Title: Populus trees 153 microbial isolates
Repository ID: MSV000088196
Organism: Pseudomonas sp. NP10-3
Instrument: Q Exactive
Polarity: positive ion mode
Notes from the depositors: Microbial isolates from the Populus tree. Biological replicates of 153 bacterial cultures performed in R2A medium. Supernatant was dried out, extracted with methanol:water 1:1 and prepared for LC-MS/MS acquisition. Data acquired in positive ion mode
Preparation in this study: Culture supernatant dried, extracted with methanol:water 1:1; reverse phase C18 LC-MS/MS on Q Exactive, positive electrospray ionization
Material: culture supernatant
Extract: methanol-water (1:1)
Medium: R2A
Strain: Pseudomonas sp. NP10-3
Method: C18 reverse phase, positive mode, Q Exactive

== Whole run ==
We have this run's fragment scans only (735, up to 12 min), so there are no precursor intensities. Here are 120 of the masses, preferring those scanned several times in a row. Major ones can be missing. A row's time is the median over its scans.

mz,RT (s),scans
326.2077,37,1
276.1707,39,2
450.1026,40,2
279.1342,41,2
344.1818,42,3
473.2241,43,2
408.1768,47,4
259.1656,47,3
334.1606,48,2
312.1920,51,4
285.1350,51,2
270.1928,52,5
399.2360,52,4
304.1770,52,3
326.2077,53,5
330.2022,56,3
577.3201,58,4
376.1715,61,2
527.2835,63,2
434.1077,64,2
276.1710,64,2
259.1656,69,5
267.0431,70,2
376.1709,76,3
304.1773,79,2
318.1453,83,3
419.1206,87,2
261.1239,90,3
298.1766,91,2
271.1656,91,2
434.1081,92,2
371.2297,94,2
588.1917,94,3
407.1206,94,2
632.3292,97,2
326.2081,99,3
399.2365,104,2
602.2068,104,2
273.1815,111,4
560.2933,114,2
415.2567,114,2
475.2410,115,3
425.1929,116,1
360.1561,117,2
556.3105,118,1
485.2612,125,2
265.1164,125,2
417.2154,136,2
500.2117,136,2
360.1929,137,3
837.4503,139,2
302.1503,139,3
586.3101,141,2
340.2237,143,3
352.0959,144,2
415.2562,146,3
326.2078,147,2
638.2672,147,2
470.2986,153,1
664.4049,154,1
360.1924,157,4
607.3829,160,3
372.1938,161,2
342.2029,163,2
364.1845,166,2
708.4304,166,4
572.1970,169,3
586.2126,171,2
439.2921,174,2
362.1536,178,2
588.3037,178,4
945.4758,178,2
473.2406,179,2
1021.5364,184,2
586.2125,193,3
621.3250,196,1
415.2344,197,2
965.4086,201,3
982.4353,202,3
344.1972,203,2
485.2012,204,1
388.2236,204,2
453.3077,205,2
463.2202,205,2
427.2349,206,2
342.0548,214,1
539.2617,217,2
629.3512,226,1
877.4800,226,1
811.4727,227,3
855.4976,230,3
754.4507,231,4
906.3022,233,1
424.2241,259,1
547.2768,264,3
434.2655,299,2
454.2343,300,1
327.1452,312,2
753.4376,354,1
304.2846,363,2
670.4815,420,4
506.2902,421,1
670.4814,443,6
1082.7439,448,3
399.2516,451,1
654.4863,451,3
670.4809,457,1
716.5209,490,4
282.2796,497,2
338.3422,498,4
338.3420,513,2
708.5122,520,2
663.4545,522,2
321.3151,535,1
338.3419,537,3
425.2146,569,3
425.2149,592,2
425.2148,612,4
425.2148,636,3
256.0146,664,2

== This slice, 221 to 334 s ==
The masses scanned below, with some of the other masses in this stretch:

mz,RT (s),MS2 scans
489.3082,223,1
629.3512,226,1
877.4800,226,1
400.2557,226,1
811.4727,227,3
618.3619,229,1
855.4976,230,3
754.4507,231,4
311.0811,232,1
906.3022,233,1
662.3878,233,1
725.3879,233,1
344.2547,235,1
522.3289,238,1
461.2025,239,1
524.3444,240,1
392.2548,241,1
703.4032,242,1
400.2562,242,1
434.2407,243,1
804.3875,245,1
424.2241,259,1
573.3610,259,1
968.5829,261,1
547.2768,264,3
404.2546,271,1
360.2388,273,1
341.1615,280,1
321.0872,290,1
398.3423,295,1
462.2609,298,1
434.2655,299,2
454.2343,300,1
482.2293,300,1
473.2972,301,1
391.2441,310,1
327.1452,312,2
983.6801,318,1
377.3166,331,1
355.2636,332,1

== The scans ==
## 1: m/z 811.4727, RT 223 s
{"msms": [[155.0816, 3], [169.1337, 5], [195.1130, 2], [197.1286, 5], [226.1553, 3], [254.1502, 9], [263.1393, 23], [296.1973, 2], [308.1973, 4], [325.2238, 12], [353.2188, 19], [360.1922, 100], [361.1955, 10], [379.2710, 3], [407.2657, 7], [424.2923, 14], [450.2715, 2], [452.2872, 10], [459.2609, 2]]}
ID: Tentative composition C41H63N8O9+.
Fragment ions:
169.1337 C9H17N2O+
197.1286 C10H17N2O2+
254.1502 C12H20N3O3+
263.1393 C14H19N2O3+

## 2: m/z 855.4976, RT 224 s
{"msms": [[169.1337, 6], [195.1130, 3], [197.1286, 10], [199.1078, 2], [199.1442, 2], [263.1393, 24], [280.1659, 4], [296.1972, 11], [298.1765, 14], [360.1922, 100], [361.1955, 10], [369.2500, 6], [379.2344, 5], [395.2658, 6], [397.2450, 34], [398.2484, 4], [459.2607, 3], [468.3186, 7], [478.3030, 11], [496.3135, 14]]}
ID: [M+H]+ of C43H66N8O10; a weak lead is CC(C)C(NC(=O)C(NC(=O)C1CCCN1C(=O)C(N)C(C)O)C(C)C)C(=O)NC(C(=O)N1CCCC1C(=O)N1CCCC1C(=O)NC(Cc1ccccc1)C(=O)O)C(C)C or something close to it. Class: Polypeptides.
Fragment ions:
169.1337 C9H17N2O+
197.1286 C10H17N2O2+
263.1393 C14H19N2O3+
296.1972 C15H26N3O3+
298.1765 C14H24N3O4+

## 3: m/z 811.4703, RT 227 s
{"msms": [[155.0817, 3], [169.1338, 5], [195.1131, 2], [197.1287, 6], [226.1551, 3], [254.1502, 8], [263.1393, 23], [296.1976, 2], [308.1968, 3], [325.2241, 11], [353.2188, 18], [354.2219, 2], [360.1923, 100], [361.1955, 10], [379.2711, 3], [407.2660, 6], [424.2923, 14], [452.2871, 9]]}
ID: Tentative composition C41H63N8O9+.
Fragment ions:
169.1338 C9H17N2O+
197.1287 C10H17N2O2+
254.1502 C12H20N3O3+
263.1393 C14H19N2O3+
325.2241 C16H29N4O3+

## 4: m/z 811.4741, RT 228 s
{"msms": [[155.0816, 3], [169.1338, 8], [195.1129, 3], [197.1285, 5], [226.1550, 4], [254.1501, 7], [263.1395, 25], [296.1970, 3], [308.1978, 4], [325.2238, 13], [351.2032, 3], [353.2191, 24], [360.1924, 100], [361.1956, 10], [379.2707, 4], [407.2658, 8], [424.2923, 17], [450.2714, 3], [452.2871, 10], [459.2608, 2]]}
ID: Tentative composition C41H63N8O9+.
Fragment ions:
169.1338 C9H17N2O+
197.1285 C10H17N2O2+
254.1501 C12H20N3O3+
263.1395 C14H19N2O3+
308.1978 C16H26N3O3+

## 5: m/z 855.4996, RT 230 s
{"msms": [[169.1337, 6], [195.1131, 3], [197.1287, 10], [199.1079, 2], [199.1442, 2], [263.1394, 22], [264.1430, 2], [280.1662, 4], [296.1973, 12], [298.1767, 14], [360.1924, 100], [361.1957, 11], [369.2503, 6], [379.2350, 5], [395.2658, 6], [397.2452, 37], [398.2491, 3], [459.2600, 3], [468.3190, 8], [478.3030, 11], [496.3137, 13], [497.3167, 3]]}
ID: [M+H]+ of C43H66N8O10; a weak lead is CC(C)C(NC(=O)C(NC(=O)C1CCCN1C(=O)C(N)C(C)O)C(C)C)C(=O)NC(C(=O)N1CCCC1C(=O)N1CCCC1C(=O)NC(Cc1ccccc1)C(=O)O)C(C)C or something close to it. Class: Polypeptides.
Fragment ions:
169.1337 C9H17N2O+
197.1287 C10H17N2O2+
263.1394 C14H19N2O3+
296.1973 C15H26N3O3+

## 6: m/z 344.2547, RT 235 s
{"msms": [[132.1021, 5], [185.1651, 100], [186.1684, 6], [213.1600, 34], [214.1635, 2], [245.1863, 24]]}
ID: [M+H]+ of C17H33N3O4; a weak lead is Ile-Val-Leu, CCC(C)C(N)C(=O)NC(C(=O)NC(CC(C)C)C(=O)O)C(C)C or something close to it. Class: Polypeptides.
Fragment ions:
132.1021 C6H14NO2+
185.1651 C10H21N2O+
213.1600 C11H21N2O2+
245.1863 C12H25N2O3+

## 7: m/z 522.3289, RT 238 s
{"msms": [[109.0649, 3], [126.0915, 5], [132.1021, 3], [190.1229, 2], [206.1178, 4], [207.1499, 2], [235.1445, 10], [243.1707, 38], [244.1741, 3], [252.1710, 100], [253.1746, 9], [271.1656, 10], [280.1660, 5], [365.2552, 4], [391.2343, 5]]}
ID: [M+H]+ of C26H43N5O6; a weak lead is Syringolin F, CCC(C)C(NC(=O)NC(C(=O)NC1C=CCCNC(=O)C=CC(C(C)C)NC1=O)C(C)CC)C(=O)O or something close to it.
Candidates for C26H43N5O6 [M+H]+, with the chance of each:
Syringolin F, CCC(C)C(NC(=O)NC(C(=O)NC1C=CCCNC(=O)C=CC(C(C)C)NC1=O)C(C)CC)C(=O)O 0.18
something else 0.82
Fragment ions:
126.0915 C7H12NO+
206.1178 C12H16NO2+
235.1445 C13H19N2O2+
243.1707 C12H23N2O3+
252.1710 C13H22N3O2+
271.1656 C13H23N2O4+
280.1660 C14H22N3O3+
391.2343 C20H31N4O4+

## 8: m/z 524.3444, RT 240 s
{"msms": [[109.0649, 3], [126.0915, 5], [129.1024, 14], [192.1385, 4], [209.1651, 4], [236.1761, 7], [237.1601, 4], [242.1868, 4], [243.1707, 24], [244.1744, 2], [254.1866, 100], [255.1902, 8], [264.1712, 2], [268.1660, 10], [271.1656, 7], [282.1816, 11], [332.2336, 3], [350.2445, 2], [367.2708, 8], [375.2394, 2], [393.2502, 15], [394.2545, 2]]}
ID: [M+H]+ of C26H45N5O6; a weak lead is Syringolin G, CCC(C)C(NC(=O)NC(C(=O)NC1CCCCNC(=O)C=CC(C(C)C)NC1=O)C(C)CC)C(=O)O or something close to it. Class: Carboxylic acids and derivatives.
Fragment ions:
126.0915 C7H12NO+
129.1024 C6H13N2O+
192.1385 C12H18NO+
209.1651 C12H21N2O+
236.1761 C13H22N3O+
243.1707 C12H23N2O3+
254.1866 C13H24N3O2+
268.1660 C13H22N3O3+
271.1656 C13H23N2O4+
282.1816 C14H24N3O3+
367.2708 C19H35N4O3+
393.2502 C20H33N4O4+

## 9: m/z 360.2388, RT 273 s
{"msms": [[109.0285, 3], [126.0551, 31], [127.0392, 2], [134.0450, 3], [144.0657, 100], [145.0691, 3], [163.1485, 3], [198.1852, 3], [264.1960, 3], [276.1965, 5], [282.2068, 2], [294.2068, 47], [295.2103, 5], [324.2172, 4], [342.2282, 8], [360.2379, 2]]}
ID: The ion is C18H34NO6+.
Fragment ions:
126.0551 C6H8NO2+
144.0657 C6H10NO3+
276.1965 C17H26NO2+
294.2068 C17H28NO3+
324.2172 C18H30NO4+
342.2282 C18H32NO5+
360.2379 precursor

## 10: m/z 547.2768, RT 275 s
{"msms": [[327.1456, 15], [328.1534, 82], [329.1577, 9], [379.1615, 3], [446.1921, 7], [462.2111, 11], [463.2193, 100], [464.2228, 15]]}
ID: Formula candidates: C27H39N4O8+ 0.09. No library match.

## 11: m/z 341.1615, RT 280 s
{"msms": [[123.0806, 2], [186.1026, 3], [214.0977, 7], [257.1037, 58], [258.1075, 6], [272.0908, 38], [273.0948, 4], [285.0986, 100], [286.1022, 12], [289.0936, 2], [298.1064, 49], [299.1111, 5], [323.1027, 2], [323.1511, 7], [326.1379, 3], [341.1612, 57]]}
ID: Tentative composition C18H21N4O3+.
Fragment ions:
214.0977 C12H12N3O+
257.1037 C13H13N4O2+
272.0908 C13H12N4O3+•
285.0986 C14H13N4O3+
298.1064 C15H14N4O3+•
323.1511 C18H19N4O2+
341.1612 precursor

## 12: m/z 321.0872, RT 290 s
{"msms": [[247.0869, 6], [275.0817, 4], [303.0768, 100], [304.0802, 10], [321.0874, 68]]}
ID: C18H13N2O4+; most likely C18H12N2O4 as [M+H]+. No structure assigned.
Fragment ions:
247.0869 C16H11N2O+
303.0768 C18H11N2O3+
321.0874 precursor

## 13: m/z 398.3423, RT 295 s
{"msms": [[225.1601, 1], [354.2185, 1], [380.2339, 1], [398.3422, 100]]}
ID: Tentative composition C27H44NO+.

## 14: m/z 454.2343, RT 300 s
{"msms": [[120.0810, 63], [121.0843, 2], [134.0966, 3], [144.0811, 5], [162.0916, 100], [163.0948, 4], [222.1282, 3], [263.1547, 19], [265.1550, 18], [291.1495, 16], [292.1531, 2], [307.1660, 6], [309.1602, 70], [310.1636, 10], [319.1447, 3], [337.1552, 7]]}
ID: C25H32N3O5+; most likely C25H31N3O5 as [M+H]+. No structure assigned.
Candidates for C25H31N3O5 [M+H]+, with the chance of each:
CC(C)C(NC(=O)C(Cc1ccccc1)NC(=O)C(Cc1ccccc1)NCC=O)C(=O)O (in silico) 0.13
CC(=O)NC(Cc1ccccc1)C(=O)NC(Cc1ccccc1)C(=O)NC(C(=O)O)C(C)C (in silico) 0.04
something else 0.83
Fragment ions:
120.0810 C8H10N+
144.0811 C10H10N+
162.0916 C10H12NO+
263.1547 C18H19N2+
265.1550 C14H21N2O3+
291.1495 C19H19N2O+
307.1660 C16H23N2O4+
309.1602 C19H21N2O2+
337.1552 C20H21N2O3+

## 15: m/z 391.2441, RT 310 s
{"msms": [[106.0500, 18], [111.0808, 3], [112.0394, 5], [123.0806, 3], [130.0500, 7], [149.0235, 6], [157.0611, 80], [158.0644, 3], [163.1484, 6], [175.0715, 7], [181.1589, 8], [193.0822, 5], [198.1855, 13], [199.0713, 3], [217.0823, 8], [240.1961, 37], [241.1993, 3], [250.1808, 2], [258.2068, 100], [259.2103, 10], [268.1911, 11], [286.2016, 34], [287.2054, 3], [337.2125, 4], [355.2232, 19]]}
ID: Neutral losses: 2 H2O to 355.2232. Fragments with one fitting formula: 163.1484 C12H19+, 157.0611 C6H9N2O3+, 130.0500 C5H8NO3+, 106.0500 C3H8NO3+. No formula scored well. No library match.

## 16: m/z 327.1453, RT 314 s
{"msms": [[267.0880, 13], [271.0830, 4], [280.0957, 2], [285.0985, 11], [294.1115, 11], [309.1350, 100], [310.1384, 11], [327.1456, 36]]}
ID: Tentative composition C17H19N4O3+.
Fragment ions:
267.0880 C14H11N4O2+
271.0830 C13H11N4O3+
285.0985 C14H13N4O3+
294.1115 C16H14N4O2+•
309.1350 C17H17N4O2+
327.1456 precursor

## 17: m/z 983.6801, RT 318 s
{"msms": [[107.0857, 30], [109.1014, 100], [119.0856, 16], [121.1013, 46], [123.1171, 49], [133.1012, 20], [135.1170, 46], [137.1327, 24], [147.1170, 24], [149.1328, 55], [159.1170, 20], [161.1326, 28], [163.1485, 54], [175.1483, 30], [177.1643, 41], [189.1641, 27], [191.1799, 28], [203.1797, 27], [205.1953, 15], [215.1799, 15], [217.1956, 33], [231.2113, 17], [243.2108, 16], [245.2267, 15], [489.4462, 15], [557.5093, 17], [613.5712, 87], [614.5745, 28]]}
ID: Fragments with one fitting formula: 163.1485 C12H19+, 161.1326 C12H17+, 159.1170 C12H15+, 149.1328 C11H17+, 147.1170 C11H15+, 137.1327 C10H17+, 135.1170 C10H15+, 133.1012 C10H13+, 123.1171 C9H15+, 121.1013 C9H13+, 119.0856 C9H11+, 109.1014 C8H13+, 107.0857 C8H11+. No formula scored well. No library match.

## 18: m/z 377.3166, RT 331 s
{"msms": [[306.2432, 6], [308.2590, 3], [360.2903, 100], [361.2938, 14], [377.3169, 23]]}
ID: The ion is C23H41N2O2+.
Fragment ions:
306.2432 C19H32NO2+
360.2903 C23H38NO2+
377.3169 precursor

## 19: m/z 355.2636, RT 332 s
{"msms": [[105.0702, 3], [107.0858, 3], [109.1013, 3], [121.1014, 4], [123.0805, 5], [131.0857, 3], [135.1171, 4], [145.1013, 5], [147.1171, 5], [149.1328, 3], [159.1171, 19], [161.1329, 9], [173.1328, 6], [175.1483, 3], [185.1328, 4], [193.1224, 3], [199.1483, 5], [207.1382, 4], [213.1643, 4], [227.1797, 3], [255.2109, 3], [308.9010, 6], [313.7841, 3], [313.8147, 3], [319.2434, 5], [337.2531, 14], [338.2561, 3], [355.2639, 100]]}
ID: The ion is C24H35O2+. Class: Steroids and steroid derivatives.
Fragment ions:
105.0702 C8H9+
107.0858 C8H11+
109.1013 C8H13+
121.1014 C9H13+
123.0805 C8H11O+
131.0857 C10H11+
135.1171 C10H15+
145.1013 C11H13+
147.1171 C11H15+
149.1328 C11H17+
159.1171 C12H15+
161.1329 C12H17+
173.1328 C13H17+
175.1483 C13H19+
185.1328 C14H17+
193.1224 C12H17O2+
199.1483 C15H19+
207.1382 C13H19O2+
213.1643 C16H21+
227.1797 C17H23+
255.2109 C19H27+
319.2434 C24H31+
337.2531 C24H33O+
355.2639 precursor

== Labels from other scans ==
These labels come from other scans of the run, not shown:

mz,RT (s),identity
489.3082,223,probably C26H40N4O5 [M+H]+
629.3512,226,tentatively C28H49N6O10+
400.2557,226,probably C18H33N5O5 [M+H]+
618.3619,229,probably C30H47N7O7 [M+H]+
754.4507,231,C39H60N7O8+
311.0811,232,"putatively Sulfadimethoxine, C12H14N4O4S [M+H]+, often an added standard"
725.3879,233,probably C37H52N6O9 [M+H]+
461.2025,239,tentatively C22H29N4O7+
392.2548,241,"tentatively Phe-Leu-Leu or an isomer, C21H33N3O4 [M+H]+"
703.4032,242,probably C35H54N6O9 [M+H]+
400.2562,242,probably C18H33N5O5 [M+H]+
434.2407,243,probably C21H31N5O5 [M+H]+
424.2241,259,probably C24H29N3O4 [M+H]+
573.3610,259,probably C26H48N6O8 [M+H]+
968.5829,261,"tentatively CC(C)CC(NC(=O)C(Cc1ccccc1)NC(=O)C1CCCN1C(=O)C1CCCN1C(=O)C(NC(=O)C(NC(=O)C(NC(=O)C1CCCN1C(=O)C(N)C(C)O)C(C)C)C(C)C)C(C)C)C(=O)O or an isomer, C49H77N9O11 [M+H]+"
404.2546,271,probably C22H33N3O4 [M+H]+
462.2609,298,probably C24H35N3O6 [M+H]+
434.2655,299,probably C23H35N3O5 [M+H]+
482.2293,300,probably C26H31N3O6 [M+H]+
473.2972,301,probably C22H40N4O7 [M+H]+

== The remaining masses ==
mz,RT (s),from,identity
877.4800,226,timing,probably [M+Na]+ of the molecule that gives 855.4976 (C43H66N8O10)
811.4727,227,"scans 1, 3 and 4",tentatively C41H63N8O9+
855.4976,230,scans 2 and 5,"tentatively CC(C)C(NC(=O)C(NC(=O)C1CCCN1C(=O)C(N)C(C)O)C(C)C)C(=O)NC(C(=O)N1CCCC1C(=O)N1CCCC1C(=O)NC(Cc1ccccc1)C(=O)O)C(C)C or an isomer, C43H66N8O10 [M+H]+"
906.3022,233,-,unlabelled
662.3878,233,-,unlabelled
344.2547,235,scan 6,"tentatively Ile-Val-Leu or an isomer, C17H33N3O4 [M+H]+"
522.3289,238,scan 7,"tentatively Syringolin F or an isomer, C26H43N5O6 [M+H]+"
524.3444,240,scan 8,"tentatively Syringolin G or an isomer, C26H45N5O6 [M+H]+"
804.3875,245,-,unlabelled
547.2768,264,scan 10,unlabelled
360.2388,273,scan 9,C18H34NO6+
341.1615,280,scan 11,tentatively C18H21N4O3+
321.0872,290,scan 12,probably C18H12N2O4 [M+H]+
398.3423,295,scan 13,tentatively C27H44NO+
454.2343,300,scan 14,probably C25H31N3O5 [M+H]+
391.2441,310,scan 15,unlabelled
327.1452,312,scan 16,tentatively C17H19N4O3+
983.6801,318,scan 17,unlabelled
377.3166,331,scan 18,C23H41N2O2+
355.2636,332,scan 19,C24H35O2+

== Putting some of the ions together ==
- At 230 s, 2 masses probably come from one molecule, tentatively CC(C)C(NC(=O)C(NC(=O)C1CCCN1C(=O)C(N)C(C)O)C(C)C)C(=O)NC(C(=O)N1CCCC1C(=O)N1CCCC1C(=O)NC(Cc1ccccc1)C(=O)O)C(C)C or an isomer (C43H66N8O10): 855.4976 [M+H]+ and 877.4800 [M+Na]+.